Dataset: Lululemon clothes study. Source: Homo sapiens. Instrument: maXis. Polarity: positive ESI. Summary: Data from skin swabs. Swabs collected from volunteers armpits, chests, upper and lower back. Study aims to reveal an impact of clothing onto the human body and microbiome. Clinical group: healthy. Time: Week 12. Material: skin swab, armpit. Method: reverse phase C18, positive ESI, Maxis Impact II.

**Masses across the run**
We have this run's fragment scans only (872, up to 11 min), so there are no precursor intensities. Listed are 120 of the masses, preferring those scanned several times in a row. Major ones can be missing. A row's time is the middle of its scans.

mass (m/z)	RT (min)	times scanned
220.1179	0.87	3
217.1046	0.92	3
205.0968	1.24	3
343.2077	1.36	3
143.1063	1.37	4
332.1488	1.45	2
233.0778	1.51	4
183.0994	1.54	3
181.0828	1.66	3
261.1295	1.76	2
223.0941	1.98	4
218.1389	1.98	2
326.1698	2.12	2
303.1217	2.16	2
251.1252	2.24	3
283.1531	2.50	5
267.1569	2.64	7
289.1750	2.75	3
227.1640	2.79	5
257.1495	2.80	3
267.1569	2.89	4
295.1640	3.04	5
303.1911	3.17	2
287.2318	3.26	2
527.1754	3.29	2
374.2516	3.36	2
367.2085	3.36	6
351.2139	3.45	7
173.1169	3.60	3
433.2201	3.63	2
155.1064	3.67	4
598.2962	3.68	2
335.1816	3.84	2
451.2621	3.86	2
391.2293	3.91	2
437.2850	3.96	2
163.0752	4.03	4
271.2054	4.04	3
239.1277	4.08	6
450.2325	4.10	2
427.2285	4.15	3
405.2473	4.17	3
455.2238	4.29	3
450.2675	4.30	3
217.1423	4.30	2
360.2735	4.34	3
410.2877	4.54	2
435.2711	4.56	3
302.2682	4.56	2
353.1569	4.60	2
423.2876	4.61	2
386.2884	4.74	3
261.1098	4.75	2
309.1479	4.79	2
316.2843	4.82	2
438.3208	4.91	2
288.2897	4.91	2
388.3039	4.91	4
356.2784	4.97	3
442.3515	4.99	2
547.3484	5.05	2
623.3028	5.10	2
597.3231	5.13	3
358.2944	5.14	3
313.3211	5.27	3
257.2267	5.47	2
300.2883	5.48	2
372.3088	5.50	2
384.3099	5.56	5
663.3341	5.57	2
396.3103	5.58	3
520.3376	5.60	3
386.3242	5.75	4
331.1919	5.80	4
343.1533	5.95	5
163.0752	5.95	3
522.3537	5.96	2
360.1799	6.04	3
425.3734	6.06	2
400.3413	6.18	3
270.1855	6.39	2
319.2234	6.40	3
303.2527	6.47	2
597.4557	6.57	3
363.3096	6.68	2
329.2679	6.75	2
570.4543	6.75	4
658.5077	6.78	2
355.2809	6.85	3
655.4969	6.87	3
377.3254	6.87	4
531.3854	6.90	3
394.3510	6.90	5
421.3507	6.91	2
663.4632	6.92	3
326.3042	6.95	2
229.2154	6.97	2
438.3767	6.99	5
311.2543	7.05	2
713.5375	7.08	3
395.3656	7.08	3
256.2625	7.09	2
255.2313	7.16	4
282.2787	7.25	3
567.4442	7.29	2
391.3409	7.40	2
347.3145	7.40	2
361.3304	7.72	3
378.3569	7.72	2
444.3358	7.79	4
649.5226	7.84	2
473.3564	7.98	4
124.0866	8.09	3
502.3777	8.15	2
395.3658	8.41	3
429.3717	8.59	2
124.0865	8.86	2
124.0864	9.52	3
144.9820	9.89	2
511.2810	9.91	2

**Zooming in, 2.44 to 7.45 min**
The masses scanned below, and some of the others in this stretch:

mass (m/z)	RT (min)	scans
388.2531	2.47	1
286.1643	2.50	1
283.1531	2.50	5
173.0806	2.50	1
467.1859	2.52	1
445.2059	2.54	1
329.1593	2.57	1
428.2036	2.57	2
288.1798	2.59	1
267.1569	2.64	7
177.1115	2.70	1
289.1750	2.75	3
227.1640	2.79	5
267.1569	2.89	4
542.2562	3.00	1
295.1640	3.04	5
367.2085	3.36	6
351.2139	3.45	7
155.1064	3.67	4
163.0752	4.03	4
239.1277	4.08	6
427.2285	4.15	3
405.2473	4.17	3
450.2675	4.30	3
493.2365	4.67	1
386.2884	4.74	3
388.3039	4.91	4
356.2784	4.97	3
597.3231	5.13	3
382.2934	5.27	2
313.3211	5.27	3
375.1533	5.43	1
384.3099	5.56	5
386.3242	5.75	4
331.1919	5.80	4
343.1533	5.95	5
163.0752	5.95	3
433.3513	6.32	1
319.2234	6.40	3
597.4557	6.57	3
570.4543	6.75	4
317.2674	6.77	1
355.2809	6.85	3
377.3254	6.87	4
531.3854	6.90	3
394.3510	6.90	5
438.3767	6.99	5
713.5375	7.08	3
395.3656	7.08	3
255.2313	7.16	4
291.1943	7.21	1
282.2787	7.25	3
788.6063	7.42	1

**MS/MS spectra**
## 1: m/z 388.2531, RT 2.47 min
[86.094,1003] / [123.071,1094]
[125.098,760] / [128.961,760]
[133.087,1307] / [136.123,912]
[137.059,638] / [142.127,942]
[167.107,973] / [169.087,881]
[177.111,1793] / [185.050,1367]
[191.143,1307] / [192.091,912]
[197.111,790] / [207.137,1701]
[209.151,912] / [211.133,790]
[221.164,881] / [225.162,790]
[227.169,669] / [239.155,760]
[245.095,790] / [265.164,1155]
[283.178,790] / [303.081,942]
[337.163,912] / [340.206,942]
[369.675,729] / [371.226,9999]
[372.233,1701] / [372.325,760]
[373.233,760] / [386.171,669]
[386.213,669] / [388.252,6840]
Losses from the precursor: NH3 to 371.226. [M+NH4]+ of C16H34O9, probably Octaethylene glycol, OCCOCCOCCOCCOCCOCCOCCOCCO. Estimated probability 0.83. Class: Organooxygen compounds. A better scan would help confirm this.
Possible structures for C16H34O9 [M+NH4]+ (probability): 0.83 Octaethylene glycol, OCCOCCOCCOCCOCCOCCOCCOCCO; 0.17 something else

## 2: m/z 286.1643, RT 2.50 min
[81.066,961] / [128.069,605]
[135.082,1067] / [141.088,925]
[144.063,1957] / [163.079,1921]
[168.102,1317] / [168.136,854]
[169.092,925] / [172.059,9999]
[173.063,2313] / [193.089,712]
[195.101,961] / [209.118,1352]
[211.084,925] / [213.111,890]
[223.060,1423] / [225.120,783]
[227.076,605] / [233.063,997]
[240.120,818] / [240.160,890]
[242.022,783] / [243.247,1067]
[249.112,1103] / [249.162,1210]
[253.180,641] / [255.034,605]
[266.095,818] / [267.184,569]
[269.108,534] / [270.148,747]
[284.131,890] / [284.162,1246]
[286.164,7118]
Ion C14H24NO5+, likely [M+H]+ of C14H23NO5; structure open. Estimated probability 0.90. Class: Carboxylic acids and derivatives. A better scan would help confirm this.

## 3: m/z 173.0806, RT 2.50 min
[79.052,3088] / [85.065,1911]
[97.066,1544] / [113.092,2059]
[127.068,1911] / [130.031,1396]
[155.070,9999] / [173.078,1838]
Losses from the precursor: H2O to 155.070. Ion C8H13O4+, likely [M+H]+ of C8H12O4; structure open. Estimated probability 0.78.
Possible structures for C8H12O4 [M+H]+ (probability): 0.14 5-cyclopropyl-5-(hydroxymethyl)-1,4-dioxan-2-one, O=C1COC(CO)(C2CC2)CO1; 0.86 something else

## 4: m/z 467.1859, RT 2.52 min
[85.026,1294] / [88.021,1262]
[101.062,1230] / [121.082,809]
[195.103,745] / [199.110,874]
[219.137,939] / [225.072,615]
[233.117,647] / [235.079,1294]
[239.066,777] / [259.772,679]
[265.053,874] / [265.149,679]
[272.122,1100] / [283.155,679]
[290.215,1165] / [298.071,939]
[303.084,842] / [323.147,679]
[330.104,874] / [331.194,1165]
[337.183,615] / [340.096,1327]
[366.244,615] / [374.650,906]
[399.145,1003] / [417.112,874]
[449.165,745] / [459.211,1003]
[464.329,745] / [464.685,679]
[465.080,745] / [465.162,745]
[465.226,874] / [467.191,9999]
Best ion formula, uncertain: C21H32NaO10+. Another ion of the same compound would help confirm this.

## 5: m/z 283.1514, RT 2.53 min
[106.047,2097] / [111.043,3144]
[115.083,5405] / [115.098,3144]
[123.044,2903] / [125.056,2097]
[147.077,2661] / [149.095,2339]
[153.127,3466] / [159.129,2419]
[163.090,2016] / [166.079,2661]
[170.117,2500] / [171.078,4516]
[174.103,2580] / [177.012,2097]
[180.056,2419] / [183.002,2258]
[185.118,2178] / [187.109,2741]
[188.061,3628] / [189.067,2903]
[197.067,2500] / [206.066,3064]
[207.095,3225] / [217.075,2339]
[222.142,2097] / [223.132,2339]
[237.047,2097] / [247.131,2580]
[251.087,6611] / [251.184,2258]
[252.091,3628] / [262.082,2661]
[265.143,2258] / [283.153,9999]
Losses from the precursor: H2O to 265.143, 2 H2O to 247.131, C2H4O2 to 223.132. Best ion formula, uncertain: C15H23O5+. A better scan would help confirm this. Some main peaks are unassigned, so the spectrum may be mixed.

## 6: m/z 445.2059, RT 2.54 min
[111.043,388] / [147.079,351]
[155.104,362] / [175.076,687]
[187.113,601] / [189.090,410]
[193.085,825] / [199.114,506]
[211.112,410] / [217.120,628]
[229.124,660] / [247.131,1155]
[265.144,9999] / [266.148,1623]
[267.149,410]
C21H32O10, [M+H]+: C1(OC2OC(CO)C(O)C(O)C2O)CC2(C)COC(C)(C1)C2(O)C=CC(C)=CC(=O)O or an isomer (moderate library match). Belongs to Lipids and lipid-like molecules > Prenol lipids.

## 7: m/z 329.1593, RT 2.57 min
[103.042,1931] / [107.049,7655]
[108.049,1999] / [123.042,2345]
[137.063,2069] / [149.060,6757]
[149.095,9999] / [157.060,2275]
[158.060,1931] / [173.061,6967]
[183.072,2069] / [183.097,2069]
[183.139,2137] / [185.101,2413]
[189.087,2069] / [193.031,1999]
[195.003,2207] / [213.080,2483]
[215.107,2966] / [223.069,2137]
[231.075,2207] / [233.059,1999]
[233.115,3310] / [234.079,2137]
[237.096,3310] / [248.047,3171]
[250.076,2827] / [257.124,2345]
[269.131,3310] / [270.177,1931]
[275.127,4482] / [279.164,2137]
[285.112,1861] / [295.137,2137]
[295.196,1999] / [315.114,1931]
Losses from the precursor: 3 H2O to 275.127, C6H12O6 to 149.095. Best ion formula, uncertain: C16H25O7+. A better scan would help confirm this.

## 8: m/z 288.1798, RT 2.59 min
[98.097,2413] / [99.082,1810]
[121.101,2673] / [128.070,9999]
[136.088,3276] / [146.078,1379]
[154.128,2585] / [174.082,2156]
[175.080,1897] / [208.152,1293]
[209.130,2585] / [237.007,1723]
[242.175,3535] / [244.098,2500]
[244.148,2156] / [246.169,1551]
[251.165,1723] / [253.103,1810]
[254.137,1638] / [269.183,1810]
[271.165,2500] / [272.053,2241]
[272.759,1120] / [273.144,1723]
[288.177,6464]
Losses from the precursor: C2H2O to 246.169, CH2O2 to 242.175. Low-mass fragments fit 98.097 C6H12N+. Tentative formulas, best first: C14H26NO5+, score 0.32.

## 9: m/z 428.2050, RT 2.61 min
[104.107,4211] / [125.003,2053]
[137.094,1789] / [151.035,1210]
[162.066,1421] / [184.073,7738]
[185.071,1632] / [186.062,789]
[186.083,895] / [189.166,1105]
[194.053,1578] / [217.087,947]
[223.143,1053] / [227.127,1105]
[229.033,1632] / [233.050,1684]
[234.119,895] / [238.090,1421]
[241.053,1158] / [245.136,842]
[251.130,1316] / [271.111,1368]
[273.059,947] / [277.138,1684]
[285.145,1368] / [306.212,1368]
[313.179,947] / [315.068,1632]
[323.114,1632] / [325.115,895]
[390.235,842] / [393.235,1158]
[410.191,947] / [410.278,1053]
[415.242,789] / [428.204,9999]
Tentatively the lipid LPC 9:1;O2 (C17H34NO9P, [M+H]+). Estimated probability 0.65.

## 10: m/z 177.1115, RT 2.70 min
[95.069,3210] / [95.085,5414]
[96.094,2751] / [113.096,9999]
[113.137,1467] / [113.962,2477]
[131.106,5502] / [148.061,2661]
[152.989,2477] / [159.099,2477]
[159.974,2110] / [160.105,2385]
Losses from the precursor: CH2O2 to 131.106, CH2O2 + H2O to 113.096. Ion C8H17O4+, likely [M+H]+ of C8H16O4; structure open. Estimated probability 0.84.

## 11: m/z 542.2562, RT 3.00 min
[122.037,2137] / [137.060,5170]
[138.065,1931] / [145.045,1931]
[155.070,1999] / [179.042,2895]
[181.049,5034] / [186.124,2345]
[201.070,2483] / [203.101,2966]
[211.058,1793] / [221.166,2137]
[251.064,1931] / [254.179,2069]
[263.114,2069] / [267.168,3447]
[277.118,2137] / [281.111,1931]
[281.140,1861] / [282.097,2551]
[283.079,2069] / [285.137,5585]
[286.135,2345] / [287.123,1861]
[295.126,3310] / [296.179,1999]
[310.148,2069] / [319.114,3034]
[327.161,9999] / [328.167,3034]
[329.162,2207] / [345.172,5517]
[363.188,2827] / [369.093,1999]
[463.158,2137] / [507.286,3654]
The ion is C26H40NO11+. A better scan would help confirm this. Estimated probability 0.90.

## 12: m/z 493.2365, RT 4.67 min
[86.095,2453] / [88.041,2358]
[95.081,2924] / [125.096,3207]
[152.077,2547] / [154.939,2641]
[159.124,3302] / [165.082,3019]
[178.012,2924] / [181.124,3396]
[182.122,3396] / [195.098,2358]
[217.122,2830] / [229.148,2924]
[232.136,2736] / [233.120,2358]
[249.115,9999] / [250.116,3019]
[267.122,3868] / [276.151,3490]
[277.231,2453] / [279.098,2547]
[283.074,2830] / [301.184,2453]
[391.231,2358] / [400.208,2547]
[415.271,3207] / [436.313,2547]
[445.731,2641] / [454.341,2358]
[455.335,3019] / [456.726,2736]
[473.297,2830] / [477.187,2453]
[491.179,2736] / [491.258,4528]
Low-mass fragments fit 88.041 C3H6NO2+, 86.095 C5H12N+. Possible markers: 86.095 (leucine or isoleucine immonium).

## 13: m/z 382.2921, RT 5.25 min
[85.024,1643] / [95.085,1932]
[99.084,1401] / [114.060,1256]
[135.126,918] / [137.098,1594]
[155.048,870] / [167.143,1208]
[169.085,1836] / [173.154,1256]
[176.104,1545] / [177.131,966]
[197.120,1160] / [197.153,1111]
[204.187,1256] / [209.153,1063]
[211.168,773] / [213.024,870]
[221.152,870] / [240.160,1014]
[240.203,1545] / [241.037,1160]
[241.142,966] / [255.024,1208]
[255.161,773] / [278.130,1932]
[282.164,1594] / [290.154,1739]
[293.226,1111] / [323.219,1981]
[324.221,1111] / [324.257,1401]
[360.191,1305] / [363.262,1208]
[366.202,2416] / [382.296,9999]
Losses from the precursor: C3H9N to 323.219. Best ion formula, uncertain: C22H40NO4+. A better scan would help confirm this.

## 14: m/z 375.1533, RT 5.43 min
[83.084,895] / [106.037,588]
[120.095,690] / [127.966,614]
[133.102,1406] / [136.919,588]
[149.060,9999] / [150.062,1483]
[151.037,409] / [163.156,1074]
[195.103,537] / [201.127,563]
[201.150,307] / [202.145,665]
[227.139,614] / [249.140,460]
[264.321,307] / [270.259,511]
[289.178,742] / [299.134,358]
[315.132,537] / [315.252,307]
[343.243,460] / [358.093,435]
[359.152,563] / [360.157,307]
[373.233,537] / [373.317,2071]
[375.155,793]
Low-mass fragments fit 163.156 C6H19N4O+, 83.084 C6H11+.

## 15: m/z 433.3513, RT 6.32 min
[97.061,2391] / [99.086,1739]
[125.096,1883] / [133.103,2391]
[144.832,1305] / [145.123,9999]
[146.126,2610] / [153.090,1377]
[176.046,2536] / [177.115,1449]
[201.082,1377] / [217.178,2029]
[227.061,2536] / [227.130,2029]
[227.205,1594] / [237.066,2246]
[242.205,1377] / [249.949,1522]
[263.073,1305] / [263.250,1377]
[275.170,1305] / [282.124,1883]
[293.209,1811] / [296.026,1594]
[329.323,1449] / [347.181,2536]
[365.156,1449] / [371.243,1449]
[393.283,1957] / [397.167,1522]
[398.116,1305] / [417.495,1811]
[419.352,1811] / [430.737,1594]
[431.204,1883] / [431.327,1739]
Best ion formula, uncertain: C24H49O6+. Some main peaks are unassigned, so the spectrum may be mixed.

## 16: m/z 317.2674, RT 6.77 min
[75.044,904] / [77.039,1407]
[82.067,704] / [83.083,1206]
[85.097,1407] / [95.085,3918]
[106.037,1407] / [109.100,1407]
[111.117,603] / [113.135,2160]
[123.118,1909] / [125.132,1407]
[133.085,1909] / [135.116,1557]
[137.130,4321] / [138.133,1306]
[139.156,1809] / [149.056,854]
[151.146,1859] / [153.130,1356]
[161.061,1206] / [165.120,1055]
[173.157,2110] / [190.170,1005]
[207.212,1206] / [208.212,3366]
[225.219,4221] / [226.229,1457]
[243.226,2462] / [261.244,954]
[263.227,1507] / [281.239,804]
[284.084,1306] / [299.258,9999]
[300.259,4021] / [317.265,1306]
Losses from the precursor: H2O to 299.258. Ion C18H37O4+, likely [M+H]+ of C18H36O4; structure open. Some main peaks are unassigned, so the spectrum may be mixed.

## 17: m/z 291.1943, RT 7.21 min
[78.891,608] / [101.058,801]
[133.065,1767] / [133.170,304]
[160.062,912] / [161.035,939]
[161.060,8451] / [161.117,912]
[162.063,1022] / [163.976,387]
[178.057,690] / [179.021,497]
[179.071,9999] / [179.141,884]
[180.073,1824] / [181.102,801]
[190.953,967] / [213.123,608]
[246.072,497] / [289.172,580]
Tentative formulas, best first: C18H27O3+, score 0.67. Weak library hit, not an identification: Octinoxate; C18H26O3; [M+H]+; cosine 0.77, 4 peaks.

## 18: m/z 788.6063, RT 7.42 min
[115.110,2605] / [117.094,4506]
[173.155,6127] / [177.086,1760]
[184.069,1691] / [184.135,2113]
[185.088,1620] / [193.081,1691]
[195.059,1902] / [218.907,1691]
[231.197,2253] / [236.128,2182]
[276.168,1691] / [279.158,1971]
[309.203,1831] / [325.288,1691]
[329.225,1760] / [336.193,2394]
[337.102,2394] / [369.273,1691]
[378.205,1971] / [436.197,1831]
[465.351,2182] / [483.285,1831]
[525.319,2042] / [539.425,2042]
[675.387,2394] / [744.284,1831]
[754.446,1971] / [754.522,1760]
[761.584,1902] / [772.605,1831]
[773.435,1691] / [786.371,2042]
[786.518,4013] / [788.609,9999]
Best ion formula, uncertain: C40H86NO13+. Another ion of the same compound would help confirm this.

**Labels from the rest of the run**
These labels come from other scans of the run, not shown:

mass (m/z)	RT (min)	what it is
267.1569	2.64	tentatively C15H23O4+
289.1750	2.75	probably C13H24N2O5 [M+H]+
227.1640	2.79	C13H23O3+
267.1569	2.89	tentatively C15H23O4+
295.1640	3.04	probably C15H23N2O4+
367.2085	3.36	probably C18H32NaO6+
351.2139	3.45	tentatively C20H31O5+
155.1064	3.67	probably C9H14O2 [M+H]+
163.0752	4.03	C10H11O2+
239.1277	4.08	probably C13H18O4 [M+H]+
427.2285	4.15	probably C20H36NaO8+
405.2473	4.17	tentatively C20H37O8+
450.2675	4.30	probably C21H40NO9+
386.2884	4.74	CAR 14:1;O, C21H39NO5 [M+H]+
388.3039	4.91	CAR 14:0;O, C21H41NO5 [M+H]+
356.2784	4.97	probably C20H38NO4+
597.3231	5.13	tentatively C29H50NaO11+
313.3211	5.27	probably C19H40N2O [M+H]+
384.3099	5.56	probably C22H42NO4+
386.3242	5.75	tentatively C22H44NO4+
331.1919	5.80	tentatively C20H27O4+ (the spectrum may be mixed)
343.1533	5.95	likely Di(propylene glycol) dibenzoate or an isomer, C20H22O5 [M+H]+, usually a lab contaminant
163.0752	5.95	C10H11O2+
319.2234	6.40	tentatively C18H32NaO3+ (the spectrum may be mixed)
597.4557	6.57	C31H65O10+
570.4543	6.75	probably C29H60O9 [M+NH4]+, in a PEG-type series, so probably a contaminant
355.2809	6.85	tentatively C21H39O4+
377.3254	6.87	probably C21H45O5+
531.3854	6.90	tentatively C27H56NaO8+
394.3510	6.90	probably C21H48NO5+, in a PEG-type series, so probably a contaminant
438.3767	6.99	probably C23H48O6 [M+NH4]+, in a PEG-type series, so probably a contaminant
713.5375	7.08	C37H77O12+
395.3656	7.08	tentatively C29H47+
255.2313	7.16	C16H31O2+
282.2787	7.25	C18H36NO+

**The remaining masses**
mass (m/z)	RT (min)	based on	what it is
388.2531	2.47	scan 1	likely Octaethylene glycol, C16H34O9 [M+NH4]+, usually a lab contaminant
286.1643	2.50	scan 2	probably C14H23NO5 [M+H]+
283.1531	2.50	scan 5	tentatively C15H23O5+ (the spectrum may be mixed)
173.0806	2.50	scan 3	probably C8H12O4 [M+H]+
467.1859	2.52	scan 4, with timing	probably [M+Na]+ of the molecule that gives 445.2059 (C21H32O10)
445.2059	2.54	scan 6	tentatively CC(C=CC1(O)C2(C)COC1(C)CC(OC1OC(CO)C(O)C(O)C1O)C2)=CC(=O)O or an isomer, C21H32O10 [M+H]+
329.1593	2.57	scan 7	tentatively C16H25O7+
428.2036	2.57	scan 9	tentatively LPC 9:1;O2, C17H34NO9P [M+H]+
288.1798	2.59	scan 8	unknown
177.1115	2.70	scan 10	probably C8H16O4 [M+H]+
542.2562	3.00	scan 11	probably C26H40NO11+
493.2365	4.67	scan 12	unknown
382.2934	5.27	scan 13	tentatively C22H40NO4+
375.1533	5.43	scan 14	unknown
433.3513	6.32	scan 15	tentatively C24H49O6+ (the spectrum may be mixed)
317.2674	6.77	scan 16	probably C18H36O4 [M+H]+ (the spectrum may be mixed)
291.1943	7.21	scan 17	unknown
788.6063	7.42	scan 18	tentatively C40H86NO13+

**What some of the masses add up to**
- At 2.54 min, 2 masses probably come from one molecule, tentatively CC(C=CC1(O)C2(C)COC1(C)CC(OC1OC(CO)C(O)C(O)C1O)C2)=CC(=O)O or an isomer (C21H32O10): 445.2059 [M+H]+ and 467.1859 [M+Na]+.